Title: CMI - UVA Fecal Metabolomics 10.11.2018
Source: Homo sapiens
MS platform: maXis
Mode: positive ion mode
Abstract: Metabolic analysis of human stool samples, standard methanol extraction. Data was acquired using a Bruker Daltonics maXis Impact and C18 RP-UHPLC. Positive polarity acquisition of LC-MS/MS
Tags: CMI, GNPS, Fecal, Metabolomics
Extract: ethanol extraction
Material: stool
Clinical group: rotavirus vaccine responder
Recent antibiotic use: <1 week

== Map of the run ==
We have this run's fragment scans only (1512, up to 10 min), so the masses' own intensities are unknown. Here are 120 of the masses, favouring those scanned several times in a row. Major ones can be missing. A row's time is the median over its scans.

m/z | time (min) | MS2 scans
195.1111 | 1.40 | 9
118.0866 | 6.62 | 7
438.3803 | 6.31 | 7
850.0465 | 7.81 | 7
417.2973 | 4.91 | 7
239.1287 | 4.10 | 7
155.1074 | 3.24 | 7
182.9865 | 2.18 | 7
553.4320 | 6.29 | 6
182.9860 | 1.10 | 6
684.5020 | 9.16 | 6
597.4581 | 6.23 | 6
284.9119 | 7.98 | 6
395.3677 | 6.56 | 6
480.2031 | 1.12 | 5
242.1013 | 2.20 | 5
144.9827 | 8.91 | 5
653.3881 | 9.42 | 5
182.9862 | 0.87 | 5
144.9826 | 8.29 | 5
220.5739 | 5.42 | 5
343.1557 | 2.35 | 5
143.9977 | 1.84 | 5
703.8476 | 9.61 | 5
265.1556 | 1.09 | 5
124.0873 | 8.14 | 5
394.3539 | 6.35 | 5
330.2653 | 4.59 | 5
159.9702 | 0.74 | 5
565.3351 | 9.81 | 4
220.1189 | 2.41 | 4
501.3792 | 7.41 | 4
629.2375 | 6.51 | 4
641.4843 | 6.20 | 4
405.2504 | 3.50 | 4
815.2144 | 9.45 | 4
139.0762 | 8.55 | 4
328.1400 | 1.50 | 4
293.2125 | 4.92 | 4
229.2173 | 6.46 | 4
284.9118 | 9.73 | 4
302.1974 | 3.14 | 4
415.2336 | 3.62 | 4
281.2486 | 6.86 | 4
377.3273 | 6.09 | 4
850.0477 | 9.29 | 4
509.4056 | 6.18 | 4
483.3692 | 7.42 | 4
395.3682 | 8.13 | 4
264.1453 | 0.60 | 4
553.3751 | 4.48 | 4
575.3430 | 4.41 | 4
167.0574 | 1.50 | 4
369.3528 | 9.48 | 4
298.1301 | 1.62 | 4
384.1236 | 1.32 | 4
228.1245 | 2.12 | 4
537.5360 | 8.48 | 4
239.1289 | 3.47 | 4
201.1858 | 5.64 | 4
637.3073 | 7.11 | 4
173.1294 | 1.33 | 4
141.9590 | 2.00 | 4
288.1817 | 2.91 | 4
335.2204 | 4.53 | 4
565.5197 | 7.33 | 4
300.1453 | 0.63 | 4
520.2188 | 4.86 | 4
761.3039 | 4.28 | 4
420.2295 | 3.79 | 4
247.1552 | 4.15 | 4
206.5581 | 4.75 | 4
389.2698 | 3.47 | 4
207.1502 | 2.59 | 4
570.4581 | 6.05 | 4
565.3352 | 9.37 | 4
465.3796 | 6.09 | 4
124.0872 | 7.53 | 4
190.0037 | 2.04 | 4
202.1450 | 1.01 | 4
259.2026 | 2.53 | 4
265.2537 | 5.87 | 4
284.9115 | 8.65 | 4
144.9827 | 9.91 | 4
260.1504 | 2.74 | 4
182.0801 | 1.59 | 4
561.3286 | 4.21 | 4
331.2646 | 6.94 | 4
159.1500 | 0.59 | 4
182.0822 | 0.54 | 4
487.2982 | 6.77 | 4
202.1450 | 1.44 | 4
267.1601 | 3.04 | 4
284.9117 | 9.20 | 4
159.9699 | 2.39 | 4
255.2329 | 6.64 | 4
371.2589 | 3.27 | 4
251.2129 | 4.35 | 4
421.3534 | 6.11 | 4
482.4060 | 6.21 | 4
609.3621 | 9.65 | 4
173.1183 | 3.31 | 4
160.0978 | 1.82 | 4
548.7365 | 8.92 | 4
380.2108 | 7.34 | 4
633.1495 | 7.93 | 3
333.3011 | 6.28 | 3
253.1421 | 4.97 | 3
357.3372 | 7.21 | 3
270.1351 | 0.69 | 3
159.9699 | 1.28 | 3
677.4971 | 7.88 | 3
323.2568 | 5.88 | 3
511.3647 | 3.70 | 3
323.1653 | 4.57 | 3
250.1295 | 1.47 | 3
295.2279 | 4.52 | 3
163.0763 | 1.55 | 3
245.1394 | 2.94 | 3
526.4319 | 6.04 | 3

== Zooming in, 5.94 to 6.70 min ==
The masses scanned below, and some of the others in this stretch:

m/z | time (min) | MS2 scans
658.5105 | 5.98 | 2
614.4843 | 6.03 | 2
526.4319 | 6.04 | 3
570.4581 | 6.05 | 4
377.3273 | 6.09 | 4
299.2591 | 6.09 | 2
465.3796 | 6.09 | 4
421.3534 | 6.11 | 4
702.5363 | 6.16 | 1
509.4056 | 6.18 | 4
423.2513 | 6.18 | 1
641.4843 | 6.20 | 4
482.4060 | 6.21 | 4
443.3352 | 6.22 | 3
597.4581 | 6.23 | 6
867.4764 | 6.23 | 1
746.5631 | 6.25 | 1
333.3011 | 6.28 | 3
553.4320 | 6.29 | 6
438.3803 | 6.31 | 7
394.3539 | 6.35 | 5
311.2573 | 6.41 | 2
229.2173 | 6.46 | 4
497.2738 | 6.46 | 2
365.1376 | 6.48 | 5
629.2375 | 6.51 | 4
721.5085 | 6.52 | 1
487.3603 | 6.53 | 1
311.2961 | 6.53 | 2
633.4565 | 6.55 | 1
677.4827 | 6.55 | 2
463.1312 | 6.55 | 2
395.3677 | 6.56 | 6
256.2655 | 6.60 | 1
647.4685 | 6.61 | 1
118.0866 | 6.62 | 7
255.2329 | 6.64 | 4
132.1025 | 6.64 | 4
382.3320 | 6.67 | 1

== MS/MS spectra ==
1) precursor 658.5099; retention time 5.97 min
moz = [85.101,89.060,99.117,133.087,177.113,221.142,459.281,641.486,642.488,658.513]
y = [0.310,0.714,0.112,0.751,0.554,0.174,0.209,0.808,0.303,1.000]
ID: The ion is C33H72NO11+. (p = 0.99). Class: Organooxygen compounds.
Assigned peaks: 85.101 C6H13+; 89.060 C4H9O2+; 99.117 C7H15+; 133.087 C6H13O3+; 177.113 C8H17O4+; 221.142 C13H19NO2+•; 459.281 C20H43O11+ loss of C13H29N; 641.486 C33H69O11+ loss of NH3; 658.513 precursor

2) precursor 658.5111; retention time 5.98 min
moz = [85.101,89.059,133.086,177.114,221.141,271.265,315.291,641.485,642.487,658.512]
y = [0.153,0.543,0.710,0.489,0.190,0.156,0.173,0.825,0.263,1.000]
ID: The ion is C33H72NO11+. (p = 0.99). Class: Organooxygen compounds.
Assigned peaks: 85.101 C6H13+; 89.059 C4H9O2+; 133.086 C6H13O3+; 177.114 C8H17O4+; 221.141 C13H19NO2+•; 271.265 C17H35O2+; 315.291 C19H39O3+; 641.485 C33H69O11+ loss of NH3; 658.512 precursor

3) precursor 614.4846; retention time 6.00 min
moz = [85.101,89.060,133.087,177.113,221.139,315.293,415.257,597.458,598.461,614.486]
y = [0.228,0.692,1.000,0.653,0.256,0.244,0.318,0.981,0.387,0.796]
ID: The ion is C31H68NO10+. (p = 0.98). Class: Organooxygen compounds.
Assigned peaks: 85.101 C6H13+; 89.060 C4H9O2+; 133.087 C6H13O3+; 177.113 C8H17O4+; 221.139 C10H21O5+; 315.293 C22H37N+•; 597.458 C31H65O10+ loss of NH3; 614.486 precursor

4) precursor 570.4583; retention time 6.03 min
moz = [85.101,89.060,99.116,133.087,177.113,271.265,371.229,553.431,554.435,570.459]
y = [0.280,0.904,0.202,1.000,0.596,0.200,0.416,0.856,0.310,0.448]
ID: C29H64NO9+; most likely C29H60O9 as [M+NH4]+. No structure assigned. (p = 0.96). Class: Organooxygen compounds.
Candidates for C29H60O9 [M+NH4]+, with the chance of each: CCCCCCCCCCCCCOCCOCCOCCOCCOCCOCCOCCOCCO: 0.33; CC(C)CCCCCCCCCCOCCOCCOCCOCCOCCOCCOCCOCCO: 0.07; not listed: 0.60
Assigned peaks: 85.101 C6H13+; 89.060 C4H9O2+; 99.116 C7H15+; 133.087 C6H13O3+; 177.113 C8H17O4+; 371.229 C16H35O9+ loss of C13H29N; 553.431 C29H61O9+ loss of NH3; 570.459 precursor

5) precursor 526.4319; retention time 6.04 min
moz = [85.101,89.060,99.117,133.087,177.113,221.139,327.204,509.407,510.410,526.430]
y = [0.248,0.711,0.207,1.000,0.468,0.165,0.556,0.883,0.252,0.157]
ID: C27H60NO8+; most likely C27H56O8 as [M+NH4]+. No structure assigned. (p = 0.91).
Candidates for C27H56O8 [M+NH4]+, with the chance of each: CCCCCCCCCCCCCOCCOCCOCCOCCOCCOCCOCCO: 0.23; CC(C)CCCCCCCCCCOCCOCCOCCOCCOCCOCCOCCO: 0.16; not listed: 0.61
Assigned peaks: 85.101 C6H13+; 99.117 C7H15+; 509.407 C27H57O8+ loss of NH3; 526.430 precursor

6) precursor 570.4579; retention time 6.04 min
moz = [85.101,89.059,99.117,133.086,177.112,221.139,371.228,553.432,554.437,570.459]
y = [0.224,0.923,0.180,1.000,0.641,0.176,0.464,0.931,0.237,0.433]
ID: C29H64NO9+; most likely C29H60O9 as [M+NH4]+. No structure assigned. (p = 0.96). Class: Organooxygen compounds.
Candidates for C29H60O9 [M+NH4]+, with the chance of each: CCCCCCCCCCCCCOCCOCCOCCOCCOCCOCCOCCOCCO: 0.33; CC(C)CCCCCCCCCCOCCOCCOCCOCCOCCOCCOCCOCCO: 0.07; not listed: 0.60
Assigned peaks: 85.101 C6H13+; 89.059 C4H9O2+; 99.117 C7H15+; 133.086 C6H13O3+; 177.112 C8H17O4+; 221.139 C10H21O5+; 371.228 C16H35O9+ loss of C13H29N; 553.432 C29H61O9+ loss of NH3; 570.459 precursor

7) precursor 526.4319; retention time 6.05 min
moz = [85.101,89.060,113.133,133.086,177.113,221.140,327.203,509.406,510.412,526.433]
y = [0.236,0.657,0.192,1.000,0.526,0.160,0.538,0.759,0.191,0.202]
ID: C27H60NO8+; most likely C27H56O8 as [M+NH4]+. No structure assigned. (p = 0.90). Class: Organooxygen compounds.
Candidates for C27H56O8 [M+NH4]+, with the chance of each: CCCCCCCCCCCCCOCCOCCOCCOCCOCCOCCOCCO: 0.23; CC(C)CCCCCCCCCCOCCOCCOCCOCCOCCOCCOCCO: 0.16; not listed: 0.61
Assigned peaks: 85.101 C6H13+; 113.133 C8H17+; 327.203 C14H31O8+ loss of C13H29N; 509.406 C27H57O8+ loss of NH3; 526.433 precursor

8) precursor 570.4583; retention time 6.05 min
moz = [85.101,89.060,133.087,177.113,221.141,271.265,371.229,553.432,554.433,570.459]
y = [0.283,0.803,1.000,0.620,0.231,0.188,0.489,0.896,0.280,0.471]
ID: C29H64NO9+; most likely C29H60O9 as [M+NH4]+. No structure assigned. (p = 0.96). Class: Organooxygen compounds.
Candidates for C29H60O9 [M+NH4]+, with the chance of each: CCCCCCCCCCCCCOCCOCCOCCOCCOCCOCCOCCOCCO: 0.33; CC(C)CCCCCCCCCCOCCOCCOCCOCCOCCOCCOCCOCCO: 0.07; not listed: 0.60
Assigned peaks: 85.101 C6H13+; 89.060 C4H9O2+; 133.087 C6H13O3+; 177.113 C8H17O4+; 271.265 C17H35O2+; 371.229 C16H35O9+ loss of C13H29N; 553.432 C29H61O9+ loss of NH3; 570.459 precursor

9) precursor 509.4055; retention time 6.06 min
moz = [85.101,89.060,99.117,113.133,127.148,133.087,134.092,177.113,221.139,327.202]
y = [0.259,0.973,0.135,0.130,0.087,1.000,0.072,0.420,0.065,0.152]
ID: C27H57O8+; most likely C27H56O8 as [M+H]+. No structure assigned. (p = 0.98). Class: Organooxygen compounds.
Candidates for C27H56O8 [M+H]+, with the chance of each: CCCCCCCCCCCCCOCCOCCOCCOCCOCCOCCOCCO: 0.13; CC(C)CCCCCCCCCCOCCOCCOCCOCCOCCOCCOCCO: 0.09; not listed: 0.78
Assigned peaks: 85.101 C6H13+; 99.117 C7H15+; 113.133 C8H17+; 127.148 C9H19+; 327.202 C14H31O8+ loss of C13H26

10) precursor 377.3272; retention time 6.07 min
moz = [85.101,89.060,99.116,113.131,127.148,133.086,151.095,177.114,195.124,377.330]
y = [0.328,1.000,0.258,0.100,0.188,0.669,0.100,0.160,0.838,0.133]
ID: C21H45O5+; most likely C21H44O5 as [M+H]+. No structure assigned. (p = 0.99). Class: Organooxygen compounds.
Candidates for C21H44O5 [M+H]+, with the chance of each: 2-[2-[2-(2-tridecoxyethoxy)ethoxy]ethoxy]ethanol, CCCCCCCCCCCCCOCCOCCOCCOCCO: 0.43; 2-[2-[2-[2-(11-methyldodecoxy)ethoxy]ethoxy]ethoxy]ethanol, CC(C)CCCCCCCCCCOCCOCCOCCOCCO: 0.05; not listed: 0.52
Assigned peaks: 85.101 C6H13+; 99.116 C7H15+; 127.148 C9H19+; 195.124 C8H19O5+ loss of C13H26; 377.330 precursor

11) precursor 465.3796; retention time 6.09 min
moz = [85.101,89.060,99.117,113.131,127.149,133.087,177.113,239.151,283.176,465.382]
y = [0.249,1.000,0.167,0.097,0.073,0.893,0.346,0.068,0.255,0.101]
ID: C25H53O7+; most likely C25H52O7 as [M+H]+. No structure assigned. (p = 0.98). Class: Organooxygen compounds.
Assigned peaks: 85.101 C6H13+; 99.117 C7H15+; 127.149 C9H19+; 283.176 C12H27O7+ loss of C13H26; 465.382 precursor

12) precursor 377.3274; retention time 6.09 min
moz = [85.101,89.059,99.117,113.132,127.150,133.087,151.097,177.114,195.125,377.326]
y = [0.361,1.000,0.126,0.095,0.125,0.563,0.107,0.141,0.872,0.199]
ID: C21H45O5+; most likely C21H44O5 as [M+H]+. No structure assigned. (p = 1.00). Class: Organooxygen compounds.
Candidates for C21H44O5 [M+H]+, with the chance of each: 2-[2-[2-(2-tridecoxyethoxy)ethoxy]ethoxy]ethanol, CCCCCCCCCCCCCOCCOCCOCCOCCO: 0.43; 2-[2-[2-[2-(11-methyldodecoxy)ethoxy]ethoxy]ethoxy]ethanol, CC(C)CCCCCCCCCCOCCOCCOCCOCCO: 0.05; not listed: 0.52
Assigned peaks: 85.101 C6H13+; 99.117 C7H15+; 113.132 C8H17+; 151.097 C6H15O4+; 377.326 precursor

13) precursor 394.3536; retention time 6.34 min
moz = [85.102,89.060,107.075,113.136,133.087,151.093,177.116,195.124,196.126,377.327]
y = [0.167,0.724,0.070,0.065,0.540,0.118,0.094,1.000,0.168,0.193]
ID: C21H48NO5+; most likely C21H44O5 as [M+NH4]+. No structure assigned. (p = 0.92).
Assigned peaks: 85.102 C6H13+; 195.124 C8H19O5+ loss of C13H29N; 377.327 C21H45O5+ loss of NH3

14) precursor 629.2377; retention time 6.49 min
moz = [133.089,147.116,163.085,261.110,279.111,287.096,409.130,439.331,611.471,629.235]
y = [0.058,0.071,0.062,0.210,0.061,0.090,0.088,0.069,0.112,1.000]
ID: No confident formula. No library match.

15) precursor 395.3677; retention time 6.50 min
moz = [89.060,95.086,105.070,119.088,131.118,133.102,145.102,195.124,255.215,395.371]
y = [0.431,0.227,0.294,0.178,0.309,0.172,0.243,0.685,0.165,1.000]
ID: The ion is C29H47+. This scan alone may not settle the call.

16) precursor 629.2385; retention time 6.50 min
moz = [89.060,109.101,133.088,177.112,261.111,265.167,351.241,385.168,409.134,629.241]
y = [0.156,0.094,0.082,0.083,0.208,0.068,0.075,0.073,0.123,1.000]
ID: Fragments with one fitting formula: 109.101 C8H13+, 89.060 C4H9O2+. Possible markers: 89.060 (polyethylene glycol unit). No confident formula. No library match.

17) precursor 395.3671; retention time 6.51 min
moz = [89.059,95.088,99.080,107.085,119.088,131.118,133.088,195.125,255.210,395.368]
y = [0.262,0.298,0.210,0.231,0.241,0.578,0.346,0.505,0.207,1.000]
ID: Best ion formula, uncertain: C29H47+. This scan alone may not settle the call. Some main peaks are unassigned, so the spectrum may be mixed.

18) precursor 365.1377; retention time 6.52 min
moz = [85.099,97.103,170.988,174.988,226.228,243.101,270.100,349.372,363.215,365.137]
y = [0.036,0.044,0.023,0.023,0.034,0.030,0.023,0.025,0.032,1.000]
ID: Best ion formula, uncertain: C20H22NaO5+. This scan alone may not settle the call.

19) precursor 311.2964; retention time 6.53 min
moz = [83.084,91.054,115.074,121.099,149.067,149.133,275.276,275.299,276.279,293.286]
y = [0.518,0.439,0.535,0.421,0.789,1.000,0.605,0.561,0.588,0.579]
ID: Best ion formula, uncertain: C20H39O2+.

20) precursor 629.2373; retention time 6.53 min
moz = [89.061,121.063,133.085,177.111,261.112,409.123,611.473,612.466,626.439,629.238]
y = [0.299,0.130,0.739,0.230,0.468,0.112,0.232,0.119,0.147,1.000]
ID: No confident formula. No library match.

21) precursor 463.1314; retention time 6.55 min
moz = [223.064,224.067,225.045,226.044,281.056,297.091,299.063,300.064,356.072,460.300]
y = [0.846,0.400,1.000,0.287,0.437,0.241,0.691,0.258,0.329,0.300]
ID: Likely siloxane background ion. (p = 0.82)

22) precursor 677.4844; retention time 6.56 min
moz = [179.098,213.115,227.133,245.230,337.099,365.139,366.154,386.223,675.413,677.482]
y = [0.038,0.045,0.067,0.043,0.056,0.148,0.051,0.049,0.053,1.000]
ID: No confident formula. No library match.

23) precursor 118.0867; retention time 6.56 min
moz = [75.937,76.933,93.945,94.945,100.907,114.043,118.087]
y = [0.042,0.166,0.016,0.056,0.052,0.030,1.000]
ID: The ion is C5H12NO2+. This scan alone may not settle the call.

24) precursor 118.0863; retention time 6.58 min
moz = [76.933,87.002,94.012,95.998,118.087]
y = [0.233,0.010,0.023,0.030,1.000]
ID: The ion is C5H12NO2+. This scan alone may not settle the call.

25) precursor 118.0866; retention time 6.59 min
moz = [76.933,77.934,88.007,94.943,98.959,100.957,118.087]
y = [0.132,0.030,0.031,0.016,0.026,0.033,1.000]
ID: Best ion formula, uncertain: C5H12NO2+. This scan alone may not settle the call.

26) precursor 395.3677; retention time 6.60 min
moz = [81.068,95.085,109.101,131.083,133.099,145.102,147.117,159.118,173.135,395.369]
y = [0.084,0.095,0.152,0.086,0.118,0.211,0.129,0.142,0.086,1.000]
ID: The ion is C29H47+. This scan alone may not settle the call.

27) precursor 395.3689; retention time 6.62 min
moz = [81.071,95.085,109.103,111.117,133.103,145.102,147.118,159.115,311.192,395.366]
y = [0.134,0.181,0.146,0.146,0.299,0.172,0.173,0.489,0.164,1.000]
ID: Fragments with one fitting formula: 145.102 C11H13+, 111.117 C8H15+, 95.085 C7H11+. No confident formula. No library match.

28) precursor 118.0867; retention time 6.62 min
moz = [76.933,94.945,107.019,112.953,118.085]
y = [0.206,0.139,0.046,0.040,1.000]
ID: The ion is C5H12NO2+.

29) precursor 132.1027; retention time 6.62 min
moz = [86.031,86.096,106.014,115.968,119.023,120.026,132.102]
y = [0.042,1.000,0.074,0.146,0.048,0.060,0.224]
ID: C6H14NO2+; most likely C6H13NO2 as [M+H]+. No structure assigned. (p = 0.93). Class: Carboxylic acids and derivatives. This scan alone may not settle the call.
Candidates for C6H13NO2 [M+H]+, with the chance of each: Leucine, CC(C)CC(N)C(=O)O: 0.47; Isoleucine, CCC(C)C(N)C(=O)O: 0.06; not listed: 0.47
Assigned peaks: 86.096 C5H12N+ loss of CH2O2; 132.102 precursor

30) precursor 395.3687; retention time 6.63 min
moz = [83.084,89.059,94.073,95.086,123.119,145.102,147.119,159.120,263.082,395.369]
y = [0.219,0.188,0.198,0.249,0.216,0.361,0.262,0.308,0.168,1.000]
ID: Best ion formula, uncertain: C29H47+. Some main peaks are unassigned, so the spectrum may be mixed.

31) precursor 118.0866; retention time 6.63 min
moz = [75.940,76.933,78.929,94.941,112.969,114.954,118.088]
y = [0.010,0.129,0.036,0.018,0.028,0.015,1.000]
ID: The ion is C5H12NO2+. This scan alone may not settle the call.

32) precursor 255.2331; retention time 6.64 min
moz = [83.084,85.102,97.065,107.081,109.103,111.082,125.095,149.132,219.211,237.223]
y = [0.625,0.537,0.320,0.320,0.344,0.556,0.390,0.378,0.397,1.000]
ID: The ion is C16H31O2+.

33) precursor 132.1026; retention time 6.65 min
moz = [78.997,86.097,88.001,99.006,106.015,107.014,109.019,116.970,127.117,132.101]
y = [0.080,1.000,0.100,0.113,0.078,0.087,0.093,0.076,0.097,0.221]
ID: C6H14NO2+; most likely C6H13NO2 as [M+H]+. No structure assigned. (p = 0.89).
Candidates for C6H13NO2 [M+H]+, with the chance of each: Leucine, CC(C)CC(N)C(=O)O: 0.09; Isoleucine, CCC(C)C(N)C(=O)O: 0.06; not listed: 0.85
Assigned peaks: 86.097 C5H12N+ loss of CH2O2; 132.101 precursor

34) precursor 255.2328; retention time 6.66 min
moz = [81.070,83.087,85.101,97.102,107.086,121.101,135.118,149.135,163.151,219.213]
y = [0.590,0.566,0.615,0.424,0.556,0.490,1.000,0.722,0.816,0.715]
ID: The ion is C16H31O2+. This scan alone may not settle the call.

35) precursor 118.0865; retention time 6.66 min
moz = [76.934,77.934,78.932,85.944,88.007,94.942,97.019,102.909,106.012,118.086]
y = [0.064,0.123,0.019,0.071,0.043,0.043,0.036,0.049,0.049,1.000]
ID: Best ion formula, uncertain: C5H12NO2+.

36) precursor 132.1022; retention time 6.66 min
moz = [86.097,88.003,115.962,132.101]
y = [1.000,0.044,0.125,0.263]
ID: [M+H]+ of C6H13NO2; a weak lead is Leucine, CC(C)CC(N)C(=O)O or something close to it. (p = 0.53).
Assigned peaks: 86.097 C5H12N+ loss of CH2O2; 132.101 precursor

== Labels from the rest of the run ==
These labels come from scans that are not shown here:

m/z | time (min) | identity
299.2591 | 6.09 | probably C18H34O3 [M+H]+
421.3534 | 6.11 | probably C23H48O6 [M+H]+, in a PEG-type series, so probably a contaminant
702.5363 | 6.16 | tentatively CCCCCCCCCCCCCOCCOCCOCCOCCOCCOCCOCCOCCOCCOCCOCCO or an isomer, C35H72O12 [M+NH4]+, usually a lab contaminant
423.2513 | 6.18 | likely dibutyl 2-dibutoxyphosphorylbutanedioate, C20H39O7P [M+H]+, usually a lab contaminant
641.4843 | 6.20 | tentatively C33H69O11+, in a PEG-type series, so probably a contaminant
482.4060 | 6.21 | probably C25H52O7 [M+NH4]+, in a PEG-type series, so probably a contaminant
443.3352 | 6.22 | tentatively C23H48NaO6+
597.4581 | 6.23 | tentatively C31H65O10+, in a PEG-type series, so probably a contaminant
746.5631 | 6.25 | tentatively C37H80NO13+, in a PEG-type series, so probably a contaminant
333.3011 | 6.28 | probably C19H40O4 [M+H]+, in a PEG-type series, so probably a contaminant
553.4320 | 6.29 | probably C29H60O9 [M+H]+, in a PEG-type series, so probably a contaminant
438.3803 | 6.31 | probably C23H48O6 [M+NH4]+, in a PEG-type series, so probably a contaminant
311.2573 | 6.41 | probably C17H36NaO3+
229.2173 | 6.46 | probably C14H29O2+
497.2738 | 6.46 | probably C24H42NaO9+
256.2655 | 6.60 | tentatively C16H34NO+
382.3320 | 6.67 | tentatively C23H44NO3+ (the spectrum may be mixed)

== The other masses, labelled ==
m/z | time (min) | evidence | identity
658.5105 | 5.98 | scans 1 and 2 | C33H72NO11+, in a PEG-type series, so probably a contaminant
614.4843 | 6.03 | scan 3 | C31H68NO10+, in a PEG-type series, so probably a contaminant
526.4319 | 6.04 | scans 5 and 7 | probably C27H56O8 [M+NH4]+, in a PEG-type series, so probably a contaminant
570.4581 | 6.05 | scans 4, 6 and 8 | probably C29H60O9 [M+NH4]+, in a PEG-type series, so probably a contaminant
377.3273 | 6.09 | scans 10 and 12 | probably C21H44O5 [M+H]+, in a PEG-type series, so probably a contaminant
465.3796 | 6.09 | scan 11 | probably C25H52O7 [M+H]+, in a PEG-type series, so probably a contaminant
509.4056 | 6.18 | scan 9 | probably C27H56O8 [M+H]+, in a PEG-type series, so probably a contaminant
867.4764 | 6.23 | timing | probably [2M+Na]+ of the molecule that gives 423.2513 (likely dibutyl 2-dibutoxyphosphorylbutanedioate), usually a lab contaminant
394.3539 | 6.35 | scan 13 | probably C21H44O5 [M+NH4]+, in a PEG-type series, so probably a contaminant
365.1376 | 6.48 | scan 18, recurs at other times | tentatively C20H22NaO5+ (perhaps background, or a peak's tail)
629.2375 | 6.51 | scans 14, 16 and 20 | unknown
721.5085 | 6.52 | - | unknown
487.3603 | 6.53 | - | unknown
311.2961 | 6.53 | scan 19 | tentatively C20H39O2+
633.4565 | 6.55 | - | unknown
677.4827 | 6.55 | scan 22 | unknown
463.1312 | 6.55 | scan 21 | probably a siloxane background ion
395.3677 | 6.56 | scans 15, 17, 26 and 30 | probably C29H47+
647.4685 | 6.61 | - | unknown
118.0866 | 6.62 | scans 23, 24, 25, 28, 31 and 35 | probably C5H12NO2+
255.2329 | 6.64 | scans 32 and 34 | probably C16H31O2+
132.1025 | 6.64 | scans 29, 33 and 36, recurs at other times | tentatively Leucine or an isomer, C6H13NO2 [M+H]+ (perhaps background, or a peak's tail)

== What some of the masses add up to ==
- At 6.18 min, 2 masses probably come from one molecule, likely dibutyl 2-dibutoxyphosphorylbutanedioate (C20H39O7P), usually a lab contaminant: 423.2513 [M+H]+ and 867.4764 [2M+Na]+.